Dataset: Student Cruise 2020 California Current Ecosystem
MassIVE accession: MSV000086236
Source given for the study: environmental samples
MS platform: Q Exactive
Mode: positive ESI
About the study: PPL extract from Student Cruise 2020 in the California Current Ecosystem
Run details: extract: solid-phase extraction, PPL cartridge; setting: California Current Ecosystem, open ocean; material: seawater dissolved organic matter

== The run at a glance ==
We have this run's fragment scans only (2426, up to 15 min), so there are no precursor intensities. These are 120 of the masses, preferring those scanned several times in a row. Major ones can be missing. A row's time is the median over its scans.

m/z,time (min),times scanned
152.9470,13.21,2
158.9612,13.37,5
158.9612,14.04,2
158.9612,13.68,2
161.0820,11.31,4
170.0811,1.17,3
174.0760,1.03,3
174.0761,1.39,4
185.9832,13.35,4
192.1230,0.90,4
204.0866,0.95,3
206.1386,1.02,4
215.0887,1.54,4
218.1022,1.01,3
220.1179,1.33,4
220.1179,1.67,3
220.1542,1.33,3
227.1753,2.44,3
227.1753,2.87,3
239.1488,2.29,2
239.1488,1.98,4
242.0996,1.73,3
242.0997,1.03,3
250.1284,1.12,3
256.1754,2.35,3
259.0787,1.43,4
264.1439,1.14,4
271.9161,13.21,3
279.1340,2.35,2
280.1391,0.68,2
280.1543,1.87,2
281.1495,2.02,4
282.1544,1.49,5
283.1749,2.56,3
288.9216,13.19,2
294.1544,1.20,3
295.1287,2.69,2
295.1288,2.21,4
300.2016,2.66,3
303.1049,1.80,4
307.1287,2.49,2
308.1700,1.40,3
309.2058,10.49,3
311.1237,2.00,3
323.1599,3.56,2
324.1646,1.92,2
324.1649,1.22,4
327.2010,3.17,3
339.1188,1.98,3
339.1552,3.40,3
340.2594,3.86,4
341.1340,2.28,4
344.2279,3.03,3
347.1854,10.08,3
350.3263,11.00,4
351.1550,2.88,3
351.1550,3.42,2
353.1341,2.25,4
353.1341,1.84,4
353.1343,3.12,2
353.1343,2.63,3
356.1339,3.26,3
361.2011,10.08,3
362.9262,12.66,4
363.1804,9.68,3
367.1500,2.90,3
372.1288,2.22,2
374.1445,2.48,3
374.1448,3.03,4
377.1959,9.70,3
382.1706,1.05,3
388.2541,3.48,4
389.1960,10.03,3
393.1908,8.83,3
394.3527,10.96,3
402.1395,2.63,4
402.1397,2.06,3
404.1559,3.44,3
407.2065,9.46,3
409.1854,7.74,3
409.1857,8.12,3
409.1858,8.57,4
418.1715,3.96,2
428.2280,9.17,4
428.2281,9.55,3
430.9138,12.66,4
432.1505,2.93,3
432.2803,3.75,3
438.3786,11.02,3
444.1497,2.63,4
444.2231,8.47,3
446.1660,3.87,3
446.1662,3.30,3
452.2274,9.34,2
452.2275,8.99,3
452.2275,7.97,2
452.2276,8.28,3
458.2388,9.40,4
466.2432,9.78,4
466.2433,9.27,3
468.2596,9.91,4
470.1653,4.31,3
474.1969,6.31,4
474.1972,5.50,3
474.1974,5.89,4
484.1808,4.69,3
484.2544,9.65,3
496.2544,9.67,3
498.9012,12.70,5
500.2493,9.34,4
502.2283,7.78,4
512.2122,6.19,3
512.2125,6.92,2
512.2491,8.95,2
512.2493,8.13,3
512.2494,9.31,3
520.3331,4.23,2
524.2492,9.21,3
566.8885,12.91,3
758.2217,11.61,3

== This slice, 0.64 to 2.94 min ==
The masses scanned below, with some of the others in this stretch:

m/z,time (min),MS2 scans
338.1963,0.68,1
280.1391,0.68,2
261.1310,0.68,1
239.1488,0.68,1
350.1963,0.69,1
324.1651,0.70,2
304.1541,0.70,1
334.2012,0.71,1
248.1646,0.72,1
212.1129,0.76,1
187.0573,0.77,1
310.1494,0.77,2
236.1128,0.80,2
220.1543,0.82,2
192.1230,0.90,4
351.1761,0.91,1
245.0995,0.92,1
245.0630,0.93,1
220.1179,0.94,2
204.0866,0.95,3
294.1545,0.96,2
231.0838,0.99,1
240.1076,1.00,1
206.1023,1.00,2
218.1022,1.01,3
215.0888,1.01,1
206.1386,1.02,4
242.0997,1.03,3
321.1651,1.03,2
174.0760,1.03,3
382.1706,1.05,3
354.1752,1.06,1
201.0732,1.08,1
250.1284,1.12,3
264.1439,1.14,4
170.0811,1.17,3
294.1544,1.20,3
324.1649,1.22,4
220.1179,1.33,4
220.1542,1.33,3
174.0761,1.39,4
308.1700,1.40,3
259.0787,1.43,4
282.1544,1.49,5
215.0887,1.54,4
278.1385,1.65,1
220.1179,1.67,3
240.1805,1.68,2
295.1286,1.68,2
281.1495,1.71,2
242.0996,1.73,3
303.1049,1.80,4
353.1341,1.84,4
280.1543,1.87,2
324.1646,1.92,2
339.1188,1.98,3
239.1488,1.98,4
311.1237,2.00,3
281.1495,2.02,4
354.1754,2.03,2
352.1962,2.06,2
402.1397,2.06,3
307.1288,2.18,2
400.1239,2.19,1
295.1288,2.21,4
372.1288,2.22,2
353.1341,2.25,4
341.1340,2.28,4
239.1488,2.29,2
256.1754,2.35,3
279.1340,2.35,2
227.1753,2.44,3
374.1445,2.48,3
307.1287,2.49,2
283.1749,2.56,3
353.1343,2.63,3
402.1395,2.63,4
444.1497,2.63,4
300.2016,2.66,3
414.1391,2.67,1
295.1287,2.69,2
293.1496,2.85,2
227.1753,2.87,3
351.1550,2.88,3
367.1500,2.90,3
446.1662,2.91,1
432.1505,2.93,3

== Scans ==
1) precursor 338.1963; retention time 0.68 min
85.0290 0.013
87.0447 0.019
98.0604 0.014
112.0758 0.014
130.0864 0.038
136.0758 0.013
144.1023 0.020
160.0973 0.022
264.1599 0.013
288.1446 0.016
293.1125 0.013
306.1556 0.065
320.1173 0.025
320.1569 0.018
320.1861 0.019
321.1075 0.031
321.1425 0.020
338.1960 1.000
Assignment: Tentative composition C18H28NO5+. Another ion of the same compound would help confirm this. (p = 0.80).
Peak formulas, by exact mass: 85.0290 = C4H5O2+; 87.0447 = C4H7O2+; 98.0604 = C5H8NO+; 112.0758 = C6H10NO+; 130.0864 = C6H12NO2+; 136.0758 = C8H10NO+; 144.1023 = C7H14NO2+; 160.0973 = C7H14NO3+; 264.1599 = C15H22NO3+; 320.1861 = C18H26NO4+; 338.1960 = C18H28NO5+ (precursor)

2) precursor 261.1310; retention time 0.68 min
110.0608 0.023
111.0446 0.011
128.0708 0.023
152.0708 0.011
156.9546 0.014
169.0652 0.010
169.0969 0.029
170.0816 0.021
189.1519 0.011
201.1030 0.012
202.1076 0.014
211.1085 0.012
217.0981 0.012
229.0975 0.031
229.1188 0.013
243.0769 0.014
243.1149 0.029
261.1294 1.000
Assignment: By mass alone: 152.0708 C8H10NO2+, 128.0708 C6H10NO2+, 110.0608 C6H8NO+. No formula scored well. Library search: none.

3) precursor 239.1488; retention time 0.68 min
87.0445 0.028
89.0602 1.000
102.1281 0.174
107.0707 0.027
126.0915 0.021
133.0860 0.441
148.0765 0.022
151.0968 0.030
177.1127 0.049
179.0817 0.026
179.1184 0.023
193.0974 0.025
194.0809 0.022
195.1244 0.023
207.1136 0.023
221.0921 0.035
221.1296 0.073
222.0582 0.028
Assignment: Likely pentaethylene glycol, OCCOCCOCCOCCOCCO (C10H22O6, [M+H]+). A better scan would help confirm this. (p = 0.73).
Peak formulas, by exact mass: 89.0602 = C4H9O2+ from *CCOCCO; 133.0860 = C6H13O3+ from *CCOCCOCCO; 177.1127 = C8H17O4+ from *CCOCCOCCOCCO
Candidates for C10H22O6 [M+H]+, with the chance of each: pentaethylene glycol, OCCOCCOCCOCCOCCO, p=73%; something else, p=27%

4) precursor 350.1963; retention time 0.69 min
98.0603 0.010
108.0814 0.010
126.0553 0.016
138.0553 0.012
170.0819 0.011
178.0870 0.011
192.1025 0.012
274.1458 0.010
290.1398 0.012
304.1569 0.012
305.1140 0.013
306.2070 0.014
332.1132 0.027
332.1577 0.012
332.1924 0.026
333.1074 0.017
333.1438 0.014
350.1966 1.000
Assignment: Tentative composition C19H28NO5+. A better scan would help confirm this. (p = 0.80).
Peak formulas, by exact mass: 98.0603 = C5H8NO+; 108.0814 = C7H10N+; 126.0553 = C6H8NO2+; 138.0553 = C7H8NO2+; 170.0819 = C8H12NO3+; 178.0870 = C10H12NO2+; 192.1025 = C11H14NO2+; 274.1458 = C16H20NO3+; 290.1398 = C16H20NO4+; 306.2070 = C18H28NO3+; 350.1966 = C19H28NO5+ (precursor)

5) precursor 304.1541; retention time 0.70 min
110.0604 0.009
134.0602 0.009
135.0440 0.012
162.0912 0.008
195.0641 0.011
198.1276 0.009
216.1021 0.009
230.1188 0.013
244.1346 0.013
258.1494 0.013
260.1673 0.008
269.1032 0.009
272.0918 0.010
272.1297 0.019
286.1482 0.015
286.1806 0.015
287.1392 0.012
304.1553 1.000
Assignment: Composition C17H22NO4+; not identified further. (p = 0.99).
Peak formulas, by exact mass: 110.0604 = C6H8NO+; 134.0602 = C8H8NO+; 135.0440 = C8H7O2+; 162.0912 = C10H12NO+; 198.1276 = C14H16N+; 216.1021 = C13H14NO2+; 230.1188 = C14H16NO2+; 244.1346 = C15H18NO2+; 258.1494 = C16H20NO2+; 272.1297 = C16H18NO3+; 304.1553 = C17H22NO4+ (precursor)
Candidates for C17H21NO4 [M+H]+, with the chance of each: Hydromorphinol, CN1CCC23c4c5ccc(O)c4OC2C(O)CCC3(O)C1C5, p=23%; something else, p=77%

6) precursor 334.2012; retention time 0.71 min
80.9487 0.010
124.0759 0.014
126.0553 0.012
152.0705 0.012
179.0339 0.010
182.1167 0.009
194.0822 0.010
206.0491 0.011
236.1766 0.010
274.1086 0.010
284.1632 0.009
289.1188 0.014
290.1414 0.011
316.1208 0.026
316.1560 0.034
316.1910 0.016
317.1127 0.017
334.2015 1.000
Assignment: Tentative composition C19H28NO4+.

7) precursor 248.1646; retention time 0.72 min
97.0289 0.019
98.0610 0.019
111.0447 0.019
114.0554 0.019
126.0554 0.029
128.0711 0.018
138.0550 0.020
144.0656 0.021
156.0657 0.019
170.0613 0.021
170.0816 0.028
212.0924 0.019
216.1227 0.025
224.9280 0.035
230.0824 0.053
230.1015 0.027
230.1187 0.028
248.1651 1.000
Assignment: Tentative composition C15H22NO2+.

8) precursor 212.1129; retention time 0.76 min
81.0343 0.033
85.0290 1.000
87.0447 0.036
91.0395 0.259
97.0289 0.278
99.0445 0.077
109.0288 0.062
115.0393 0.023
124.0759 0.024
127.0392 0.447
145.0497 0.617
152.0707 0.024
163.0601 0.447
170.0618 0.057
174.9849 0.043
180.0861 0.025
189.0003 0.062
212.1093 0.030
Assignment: Tentatively Methyl beta-galactoside, COC1OC(CO)C(O)C(O)C1O or a related isomer (C7H14O6, [M+NH4]+). (p = 0.51). Likely class: Organooxygen compounds.
Peak formulas, by exact mass: 85.0290 = C4H5O2+; 91.0395 = C3H7O3+; 97.0289 = C5H5O2+; 99.0445 = C5H7O2+; 109.0288 = C6H5O2+; 127.0392 = C6H7O3+; 145.0497 = C6H9O4+; 163.0601 = C6H11O5+

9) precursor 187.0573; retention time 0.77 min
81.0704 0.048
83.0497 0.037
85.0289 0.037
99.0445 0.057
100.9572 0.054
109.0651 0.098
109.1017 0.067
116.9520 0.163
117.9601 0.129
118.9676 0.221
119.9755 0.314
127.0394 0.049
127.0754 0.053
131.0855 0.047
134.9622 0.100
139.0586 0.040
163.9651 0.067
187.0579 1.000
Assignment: Tentative composition C6H12NaO5+.

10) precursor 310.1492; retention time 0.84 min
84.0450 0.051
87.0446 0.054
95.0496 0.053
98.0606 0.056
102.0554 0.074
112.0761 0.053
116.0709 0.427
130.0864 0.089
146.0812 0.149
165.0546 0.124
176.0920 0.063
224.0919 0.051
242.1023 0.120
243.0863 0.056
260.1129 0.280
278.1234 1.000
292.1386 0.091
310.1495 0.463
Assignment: Likely formula C12H23NO8 ([M+H]+, ion C12H24NO8+). (p = 1.00).
Peak formulas, by exact mass: 84.0450 = C4H6NO+; 87.0446 = C4H7O2+; 95.0496 = C6H7O+; 98.0606 = C5H8NO+; 102.0554 = C4H8NO2+; 112.0761 = C6H10NO+; 116.0709 = C5H10NO2+; 130.0864 = C6H12NO2+; 146.0812 = C6H12NO3+; 165.0546 = C9H9O3+; 176.0920 = C7H14NO4+; 224.0919 = C11H14NO4+; 242.1023 = C11H16NO5+; 243.0863 = C11H15O6+; 260.1129 = C11H18NO6+; 310.1495 = C12H24NO8+ (precursor)

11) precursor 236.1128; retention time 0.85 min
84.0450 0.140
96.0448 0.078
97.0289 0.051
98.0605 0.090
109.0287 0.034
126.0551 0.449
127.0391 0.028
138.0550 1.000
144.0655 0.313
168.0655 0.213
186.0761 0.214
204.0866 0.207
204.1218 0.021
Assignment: [M+H]+ of C9H17NO6; probably Methyl 2-acetamido-2-deoxy-glucopyranoside, COC1OC(CO)C(O)C(O)C1NC(C)=O or a near isomer. (p = 0.78). Likely class: Organooxygen compounds.
Peak formulas, by exact mass: 84.0450 = C4H6NO+; 96.0448 = C5H6NO+; 97.0289 = C5H5O2+; 98.0605 = C5H8NO+; 126.0551 = C6H8NO2+; 138.0550 = C7H8NO2+; 144.0655 = C6H10NO3+; 168.0655 = C8H10NO3+; 186.0761 = C8H12NO4+; 204.0866 = C8H14NO5+

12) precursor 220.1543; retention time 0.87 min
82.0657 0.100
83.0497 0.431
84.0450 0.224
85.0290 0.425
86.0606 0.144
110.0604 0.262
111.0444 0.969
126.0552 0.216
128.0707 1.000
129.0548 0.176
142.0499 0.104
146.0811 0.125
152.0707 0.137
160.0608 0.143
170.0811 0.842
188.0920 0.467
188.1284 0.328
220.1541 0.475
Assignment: Likely formula C10H21NO4 ([M+H]+, ion C10H22NO4+).

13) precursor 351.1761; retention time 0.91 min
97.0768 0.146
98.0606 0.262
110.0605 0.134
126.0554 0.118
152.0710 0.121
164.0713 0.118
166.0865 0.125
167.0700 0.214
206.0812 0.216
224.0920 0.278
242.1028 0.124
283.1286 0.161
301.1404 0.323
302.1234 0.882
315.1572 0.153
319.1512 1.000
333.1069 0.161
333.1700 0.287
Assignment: Likely formula C14H26N2O8 ([M+H]+, ion C14H27N2O8+). (p = 0.95).
Peak formulas, by exact mass: 97.0768 = C5H9N2+; 98.0606 = C5H8NO+; 110.0605 = C6H8NO+; 126.0554 = C6H8NO2+; 152.0710 = C8H10NO2+; 164.0713 = C9H10NO2+; 166.0865 = C9H12NO2+; 167.0700 = C9H11O3+; 206.0812 = C11H12NO3+; 224.0920 = C11H14NO4+; 242.1028 = C11H16NO5+; 301.1404 = C13H21N2O6+; 302.1234 = C13H20NO7+; 315.1572 = C14H23N2O6+; 319.1512 = C13H23N2O7+

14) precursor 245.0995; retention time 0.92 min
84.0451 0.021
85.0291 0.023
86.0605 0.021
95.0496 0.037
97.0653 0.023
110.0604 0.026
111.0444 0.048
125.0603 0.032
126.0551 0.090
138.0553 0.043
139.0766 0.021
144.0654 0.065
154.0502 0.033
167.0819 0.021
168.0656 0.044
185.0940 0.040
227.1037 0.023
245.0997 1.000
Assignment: Tentative composition C9H18NaO6+. This spectrum alone may not be enough to confirm it.

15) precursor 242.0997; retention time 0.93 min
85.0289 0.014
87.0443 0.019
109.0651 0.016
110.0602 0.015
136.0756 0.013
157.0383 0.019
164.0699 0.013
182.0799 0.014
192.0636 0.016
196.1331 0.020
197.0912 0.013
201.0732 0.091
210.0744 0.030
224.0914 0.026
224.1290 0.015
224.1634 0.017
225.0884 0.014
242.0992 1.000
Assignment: Precursor loses CH4O to 210.0744, C2H4O2 to 182.0799. By mass alone: 87.0443 C4H7O2+, 85.0289 C4H5O2+. No formula scored well. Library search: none.

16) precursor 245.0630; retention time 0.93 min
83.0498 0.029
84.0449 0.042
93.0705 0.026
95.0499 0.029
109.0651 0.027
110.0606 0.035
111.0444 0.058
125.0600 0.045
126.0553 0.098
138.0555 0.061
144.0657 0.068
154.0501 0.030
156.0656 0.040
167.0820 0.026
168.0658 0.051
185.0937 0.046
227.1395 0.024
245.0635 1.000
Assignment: Tentative composition C8H14NaO7+. Another ion of the same compound would help confirm this.

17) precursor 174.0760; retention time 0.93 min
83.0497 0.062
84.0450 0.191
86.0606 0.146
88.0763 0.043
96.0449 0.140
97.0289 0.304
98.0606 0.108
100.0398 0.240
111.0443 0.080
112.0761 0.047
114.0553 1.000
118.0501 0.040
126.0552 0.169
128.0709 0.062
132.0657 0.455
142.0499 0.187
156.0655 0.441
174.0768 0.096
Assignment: Composition C7H12NO4+; not identified further. A better scan would help confirm this. (p = 0.98).
Peak formulas, by exact mass: 83.0497 = C5H7O+; 84.0450 = C4H6NO+; 86.0606 = C4H8NO+; 88.0763 = C4H10NO+; 96.0449 = C5H6NO+; 97.0289 = C5H5O2+; 98.0606 = C5H8NO+; 100.0398 = C4H6NO2+; 111.0443 = C6H7O2+; 112.0761 = C6H10NO+; 114.0553 = C5H8NO2+; 126.0552 = C6H8NO2+; 128.0709 = C6H10NO2+; 132.0657 = C5H10NO3+; 142.0499 = C6H8NO3+; 156.0655 = C7H10NO3+; 174.0768 = C7H12NO4+ (precursor)

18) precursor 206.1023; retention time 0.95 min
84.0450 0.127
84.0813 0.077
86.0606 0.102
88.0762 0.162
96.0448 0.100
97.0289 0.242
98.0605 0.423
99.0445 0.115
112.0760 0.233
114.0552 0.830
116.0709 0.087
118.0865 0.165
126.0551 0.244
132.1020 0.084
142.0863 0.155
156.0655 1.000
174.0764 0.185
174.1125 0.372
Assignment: Composition C8H16NO5+; not identified further. (p = 1.00).
Peak formulas, by exact mass: 84.0450 = C4H6NO+; 84.0813 = C5H10N+; 86.0606 = C4H8NO+; 88.0762 = C4H10NO+; 96.0448 = C5H6NO+; 97.0289 = C5H5O2+; 98.0605 = C5H8NO+; 99.0445 = C5H7O2+; 112.0760 = C6H10NO+; 114.0552 = C5H8NO2+; 116.0709 = C5H10NO2+; 118.0865 = C5H12NO2+; 126.0551 = C6H8NO2+; 132.1020 = C6H14NO2+; 142.0863 = C7H12NO2+; 156.0655 = C7H10NO3+; 174.0764 = C7H12NO4+

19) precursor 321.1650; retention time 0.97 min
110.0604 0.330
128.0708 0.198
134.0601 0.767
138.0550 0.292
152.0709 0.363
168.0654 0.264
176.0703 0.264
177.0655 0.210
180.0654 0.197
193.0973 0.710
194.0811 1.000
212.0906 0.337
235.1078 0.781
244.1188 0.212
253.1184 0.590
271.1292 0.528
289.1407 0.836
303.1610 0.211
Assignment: Likely formula C13H24N2O7 ([M+H]+, ion C13H25N2O7+). (p = 0.88).
Peak formulas, by exact mass: 110.0604 = C6H8NO+; 128.0708 = C6H10NO2+; 134.0601 = C8H8NO+; 138.0550 = C7H8NO2+; 152.0709 = C8H10NO2+; 168.0654 = C8H10NO3+; 176.0703 = C10H10NO2+; 193.0973 = C10H13N2O2+; 194.0811 = C10H12NO3+; 235.1078 = C12H15N2O3+; 244.1188 = C11H18NO5+; 253.1184 = C12H17N2O4+; 271.1292 = C12H19N2O5+; 289.1407 = C12H21N2O6+

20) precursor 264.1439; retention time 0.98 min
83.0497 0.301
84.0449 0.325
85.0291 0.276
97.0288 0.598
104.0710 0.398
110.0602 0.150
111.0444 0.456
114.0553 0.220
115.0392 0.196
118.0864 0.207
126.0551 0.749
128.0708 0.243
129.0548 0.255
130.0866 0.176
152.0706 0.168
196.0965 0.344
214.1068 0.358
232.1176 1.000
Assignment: Composition C11H22NO6+; not identified further. (p = 0.91).
Peak formulas, by exact mass: 83.0497 = C5H7O+; 84.0449 = C4H6NO+; 85.0291 = C4H5O2+; 97.0288 = C5H5O2+; 104.0710 = C4H10NO2+; 110.0602 = C6H8NO+; 111.0444 = C6H7O2+; 114.0553 = C5H8NO2+; 115.0392 = C5H7O3+; 118.0864 = C5H12NO2+; 126.0551 = C6H8NO2+; 128.0708 = C6H10NO2+; 129.0548 = C6H9O3+; 130.0866 = C6H12NO2+; 152.0706 = C8H10NO2+

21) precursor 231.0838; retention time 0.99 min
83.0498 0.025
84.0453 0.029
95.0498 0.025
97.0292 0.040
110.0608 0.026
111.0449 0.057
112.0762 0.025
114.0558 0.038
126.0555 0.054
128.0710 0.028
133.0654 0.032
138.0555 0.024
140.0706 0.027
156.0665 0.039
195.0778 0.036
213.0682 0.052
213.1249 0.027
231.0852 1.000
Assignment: Tentative composition C8H16NaO6+. A better scan would help confirm this.

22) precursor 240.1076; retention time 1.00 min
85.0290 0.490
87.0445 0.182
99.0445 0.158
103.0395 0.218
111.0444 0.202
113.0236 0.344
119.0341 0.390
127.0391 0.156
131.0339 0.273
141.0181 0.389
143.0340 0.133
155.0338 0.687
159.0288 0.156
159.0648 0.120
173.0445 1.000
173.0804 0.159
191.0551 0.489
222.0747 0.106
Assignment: Likely formula C8H14O7 ([M+NH4]+, ion C8H18NO7+). (p = 0.97).
Peak formulas, by exact mass: 85.0290 = C4H5O2+; 87.0445 = C4H7O2+; 99.0445 = C5H7O2+; 103.0395 = C4H7O3+; 111.0444 = C6H7O2+; 113.0236 = C5H5O3+; 119.0341 = C4H7O4+; 127.0391 = C6H7O3+; 131.0339 = C5H7O4+; 141.0181 = C6H5O4+; 143.0340 = C6H7O4+; 155.0338 = C7H7O4+; 159.0288 = C6H7O5+; 159.0648 = C7H11O4+; 173.0445 = C7H9O5+; 191.0551 = C7H11O6+

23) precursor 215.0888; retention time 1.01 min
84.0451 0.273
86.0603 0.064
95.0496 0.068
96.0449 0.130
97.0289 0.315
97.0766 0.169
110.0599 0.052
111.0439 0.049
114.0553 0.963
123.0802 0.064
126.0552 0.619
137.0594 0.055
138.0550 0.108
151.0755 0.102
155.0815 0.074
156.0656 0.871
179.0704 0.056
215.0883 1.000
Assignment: Tentative composition C8H16NaO5+. A better scan would help confirm this. Much of the strong signal is not assigned to this ion.

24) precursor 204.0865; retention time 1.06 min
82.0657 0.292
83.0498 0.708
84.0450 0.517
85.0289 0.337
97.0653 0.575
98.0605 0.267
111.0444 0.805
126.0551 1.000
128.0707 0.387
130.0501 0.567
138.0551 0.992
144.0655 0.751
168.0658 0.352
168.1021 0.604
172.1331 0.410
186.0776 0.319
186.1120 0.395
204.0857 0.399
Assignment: Composition C8H14NO5+; not identified further. A better scan would help confirm this. (p = 0.98).
Peak formulas, by exact mass: 82.0657 = C5H8N+; 83.0498 = C5H7O+; 84.0450 = C4H6NO+; 85.0289 = C4H5O2+; 97.0653 = C6H9O+; 98.0605 = C5H8NO+; 111.0444 = C6H7O2+; 126.0551 = C6H8NO2+; 128.0707 = C6H10NO2+; 130.0501 = C5H8NO3+; 138.0551 = C7H8NO2+; 144.0655 = C6H10NO3+; 168.0658 = C8H10NO3+; 186.0776 = C8H12NO4+; 204.0857 = C8H14NO5+ (precursor)

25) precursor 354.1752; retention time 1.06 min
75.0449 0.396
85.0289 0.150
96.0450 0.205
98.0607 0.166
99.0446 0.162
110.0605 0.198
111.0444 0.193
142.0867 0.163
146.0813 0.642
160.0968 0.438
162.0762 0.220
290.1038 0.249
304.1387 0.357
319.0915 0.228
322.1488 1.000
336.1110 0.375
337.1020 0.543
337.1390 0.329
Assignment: Tentative composition C14H28NO9+. (p = 0.56).
Peak formulas, by exact mass: 75.0449 = C3H7O2+; 85.0289 = C4H5O2+; 96.0450 = C5H6NO+; 98.0607 = C5H8NO+; 99.0446 = C5H7O2+; 110.0605 = C6H8NO+; 111.0444 = C6H7O2+; 142.0867 = C7H12NO2+; 146.0813 = C6H12NO3+; 160.0968 = C7H14NO3+; 162.0762 = C6H12NO4+

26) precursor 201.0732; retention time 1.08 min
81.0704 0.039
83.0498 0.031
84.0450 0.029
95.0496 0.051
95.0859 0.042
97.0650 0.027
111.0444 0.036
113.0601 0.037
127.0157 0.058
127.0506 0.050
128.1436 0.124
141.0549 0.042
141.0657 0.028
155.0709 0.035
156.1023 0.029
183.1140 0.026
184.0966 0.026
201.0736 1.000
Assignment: Likely formula C7H14O5 ([M+Na]+, ion C7H14NaO5+).

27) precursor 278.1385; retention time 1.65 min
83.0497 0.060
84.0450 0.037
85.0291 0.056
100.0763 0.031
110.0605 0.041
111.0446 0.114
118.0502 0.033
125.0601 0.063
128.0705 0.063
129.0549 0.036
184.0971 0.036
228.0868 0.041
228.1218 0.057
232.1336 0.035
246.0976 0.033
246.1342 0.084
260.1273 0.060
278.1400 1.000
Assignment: Composition C15H20NO4+; not identified further. (p = 0.99).
Peak formulas, by exact mass: 83.0497 = C5H7O+; 84.0450 = C4H6NO+; 85.0291 = C4H5O2+; 100.0763 = C5H10NO+; 110.0605 = C6H8NO+; 111.0446 = C6H7O2+; 118.0502 = C4H8NO3+; 125.0601 = C7H9O2+; 128.0705 = C6H10NO2+; 129.0549 = C6H9O3+; 184.0971 = C9H14NO3+; 232.1336 = C14H18NO2+; 278.1400 = C15H20NO4+ (precursor)

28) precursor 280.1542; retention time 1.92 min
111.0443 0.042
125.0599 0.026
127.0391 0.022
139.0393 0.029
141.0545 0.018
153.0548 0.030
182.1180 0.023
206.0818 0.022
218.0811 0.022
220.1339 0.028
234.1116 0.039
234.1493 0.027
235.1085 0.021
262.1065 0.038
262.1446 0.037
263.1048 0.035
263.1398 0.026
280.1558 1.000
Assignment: Composition C15H22NO4+; not identified further. (p = 0.92).
Peak formulas, by exact mass: 111.0443 = C6H7O2+; 125.0599 = C7H9O2+; 127.0391 = C6H7O3+; 139.0393 = C7H7O3+; 141.0545 = C7H9O3+; 153.0548 = C8H9O3+; 182.1180 = C10H16NO2+; 206.0818 = C11H12NO3+; 218.0811 = C12H12NO3+; 220.1339 = C13H18NO2+; 234.1493 = C14H20NO2+; 262.1446 = C15H20NO3+; 280.1558 = C15H22NO4+ (precursor)

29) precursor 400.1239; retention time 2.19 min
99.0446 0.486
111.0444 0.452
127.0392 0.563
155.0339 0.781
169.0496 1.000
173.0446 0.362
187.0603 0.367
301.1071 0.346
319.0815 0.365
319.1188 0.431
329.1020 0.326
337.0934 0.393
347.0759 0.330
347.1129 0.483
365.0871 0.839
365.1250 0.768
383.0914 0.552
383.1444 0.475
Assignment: Tentative composition C17H22NO10+. (p = 0.76).
Peak formulas, by exact mass: 99.0446 = C5H7O2+; 111.0444 = C6H7O2+; 127.0392 = C6H7O3+; 155.0339 = C7H7O4+; 169.0496 = C8H9O4+; 173.0446 = C7H9O5+; 187.0603 = C8H11O5+; 319.0815 = C16H15O7+; 337.0934 = C16H17O8+; 365.0871 = C17H17O9+

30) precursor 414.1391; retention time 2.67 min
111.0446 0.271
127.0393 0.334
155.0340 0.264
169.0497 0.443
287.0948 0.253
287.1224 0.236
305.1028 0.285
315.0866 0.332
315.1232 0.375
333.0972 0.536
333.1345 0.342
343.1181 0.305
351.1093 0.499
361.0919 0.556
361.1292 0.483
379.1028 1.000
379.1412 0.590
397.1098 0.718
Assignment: Likely formula C18H20O10 ([M+NH4]+, ion C18H24NO10+). (p = 0.95).
Peak formulas, by exact mass: 111.0446 = C6H7O2+; 127.0393 = C6H7O3+; 155.0340 = C7H7O4+; 169.0497 = C8H9O4+; 305.1028 = C16H17O6+; 315.0866 = C17H15O6+; 333.0972 = C17H17O7+; 351.1093 = C17H19O8+; 361.0919 = C18H17O8+; 379.1028 = C18H19O9+

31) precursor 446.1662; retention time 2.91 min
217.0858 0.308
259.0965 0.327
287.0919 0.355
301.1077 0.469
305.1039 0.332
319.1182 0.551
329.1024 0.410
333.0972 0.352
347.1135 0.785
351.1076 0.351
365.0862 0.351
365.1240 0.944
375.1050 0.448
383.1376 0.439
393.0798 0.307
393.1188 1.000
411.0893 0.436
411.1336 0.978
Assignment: Likely formula C19H24O11 ([M+NH4]+, ion C19H28NO11+). (p = 0.94).
Peak formulas, by exact mass: 217.0858 = C13H13O3+; 287.0919 = C16H15O5+; 301.1077 = C17H17O5+; 305.1039 = C16H17O6+; 319.1182 = C17H19O6+; 329.1024 = C18H17O6+; 333.0972 = C17H17O7+; 347.1135 = C18H19O7+; 351.1076 = C17H19O8+; 365.1240 = C18H21O8+; 393.1188 = C19H21O9+

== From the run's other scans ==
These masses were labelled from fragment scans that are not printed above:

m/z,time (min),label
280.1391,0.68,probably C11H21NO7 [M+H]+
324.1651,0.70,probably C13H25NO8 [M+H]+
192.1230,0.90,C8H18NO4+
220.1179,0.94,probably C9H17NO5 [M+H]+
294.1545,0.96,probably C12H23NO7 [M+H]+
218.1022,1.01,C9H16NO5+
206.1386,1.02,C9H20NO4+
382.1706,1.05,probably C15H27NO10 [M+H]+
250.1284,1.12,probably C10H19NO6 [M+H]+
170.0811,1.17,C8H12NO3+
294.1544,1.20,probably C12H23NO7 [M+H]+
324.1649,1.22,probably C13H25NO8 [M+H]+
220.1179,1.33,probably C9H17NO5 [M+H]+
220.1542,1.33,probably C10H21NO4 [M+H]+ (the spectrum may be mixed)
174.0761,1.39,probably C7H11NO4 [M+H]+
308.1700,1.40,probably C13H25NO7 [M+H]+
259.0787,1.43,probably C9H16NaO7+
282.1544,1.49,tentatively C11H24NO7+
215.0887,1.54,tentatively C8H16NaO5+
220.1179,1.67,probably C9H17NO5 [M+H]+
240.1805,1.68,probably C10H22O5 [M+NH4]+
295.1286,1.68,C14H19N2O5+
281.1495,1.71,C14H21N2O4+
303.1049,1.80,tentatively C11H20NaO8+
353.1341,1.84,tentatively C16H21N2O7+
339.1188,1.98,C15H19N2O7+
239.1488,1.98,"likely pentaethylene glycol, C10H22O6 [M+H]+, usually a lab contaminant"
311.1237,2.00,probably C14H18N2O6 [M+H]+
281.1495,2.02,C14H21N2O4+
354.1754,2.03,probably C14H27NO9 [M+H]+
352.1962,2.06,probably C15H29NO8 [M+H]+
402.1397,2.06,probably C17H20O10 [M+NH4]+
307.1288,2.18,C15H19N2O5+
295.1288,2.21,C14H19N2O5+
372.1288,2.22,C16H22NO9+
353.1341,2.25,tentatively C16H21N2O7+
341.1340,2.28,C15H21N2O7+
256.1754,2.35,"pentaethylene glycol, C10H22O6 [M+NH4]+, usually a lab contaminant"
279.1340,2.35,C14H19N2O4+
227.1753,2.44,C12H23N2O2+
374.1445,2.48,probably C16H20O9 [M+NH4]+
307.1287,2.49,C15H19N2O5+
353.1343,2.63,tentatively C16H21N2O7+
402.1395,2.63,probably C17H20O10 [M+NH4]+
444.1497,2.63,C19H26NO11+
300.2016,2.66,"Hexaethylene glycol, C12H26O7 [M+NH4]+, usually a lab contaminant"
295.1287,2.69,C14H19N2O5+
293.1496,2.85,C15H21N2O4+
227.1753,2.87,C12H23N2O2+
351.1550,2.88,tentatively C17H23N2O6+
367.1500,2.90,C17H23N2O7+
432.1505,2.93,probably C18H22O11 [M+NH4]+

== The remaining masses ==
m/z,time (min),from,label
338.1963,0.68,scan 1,tentatively C18H28NO5+
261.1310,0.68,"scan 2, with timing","probably [M+Na]+ of the molecule that gives 239.1488 (likely pentaethylene glycol), usually a lab contaminant"
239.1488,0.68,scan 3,"likely pentaethylene glycol, C10H22O6 [M+H]+, usually a lab contaminant"
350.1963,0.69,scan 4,tentatively C19H28NO5+
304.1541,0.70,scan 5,C17H22NO4+
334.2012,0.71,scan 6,tentatively C19H28NO4+
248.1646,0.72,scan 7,tentatively C15H22NO2+
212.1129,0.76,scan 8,"tentatively Methyl beta-galactoside or an isomer, C7H14O6 [M+NH4]+"
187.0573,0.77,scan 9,tentatively C6H12NaO5+
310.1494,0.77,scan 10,probably C12H23NO8 [M+H]+
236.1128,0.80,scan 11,"likely Methyl 2-acetamido-2-deoxy-glucopyranoside or an isomer, C9H17NO6 [M+H]+"
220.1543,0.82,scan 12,probably C10H21NO4 [M+H]+
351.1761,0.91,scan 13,probably C14H26N2O8 [M+H]+
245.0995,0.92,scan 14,tentatively C9H18NaO6+
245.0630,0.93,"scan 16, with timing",probably [M+Na]+ of the molecule that gives 240.1076 (C8H14O7)
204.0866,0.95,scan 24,probably C8H14NO5+
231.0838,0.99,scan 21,tentatively C8H16NaO6+
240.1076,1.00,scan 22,probably C8H14O7 [M+NH4]+
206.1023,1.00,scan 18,C8H16NO5+
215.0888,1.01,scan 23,tentatively C8H16NaO5+ (the spectrum may be mixed)
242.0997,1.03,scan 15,unassigned
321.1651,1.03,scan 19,probably C13H24N2O7 [M+H]+
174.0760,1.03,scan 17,probably C7H12NO4+
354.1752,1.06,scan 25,tentatively C14H28NO9+
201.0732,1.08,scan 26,probably C7H14O5 [M+Na]+
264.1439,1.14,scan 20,C11H22NO6+
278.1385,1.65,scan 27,C15H20NO4+
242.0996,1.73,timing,probably [M+Na]+ of the molecule that gives 220.1179 (C9H17NO5)
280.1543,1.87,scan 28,C15H22NO4+
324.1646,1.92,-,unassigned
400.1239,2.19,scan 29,tentatively C17H22NO10+
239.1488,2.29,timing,"probably [M+H]+ of the molecule that gives 256.1754 (pentaethylene glycol), usually a lab contaminant"
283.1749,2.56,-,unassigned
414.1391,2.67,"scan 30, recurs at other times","probably C18H20O10 [M+NH4]+ (perhaps background, or a peak's tail)"
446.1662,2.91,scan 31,probably C19H24O11 [M+NH4]+

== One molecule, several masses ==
- At 0.68 min, 2 masses probably come from one molecule, likely pentaethylene glycol (C10H22O6), usually a lab contaminant: 239.1488 [M+H]+ and 261.1310 [M+Na]+.
- At 1.00 min, 2 masses probably come from one molecule, C8H14O7: 240.1076 [M+NH4]+ and 245.0630 [M+Na]+.
- At 1.67 min, 2 masses probably come from one molecule, C9H17NO5: 220.1179 [M+H]+ and 242.0996 [M+Na]+.
- At 2.35 min, 2 masses probably come from one molecule, pentaethylene glycol (C10H22O6), usually a lab contaminant: 256.1754 [M+NH4]+ and 239.1488 [M+H]+.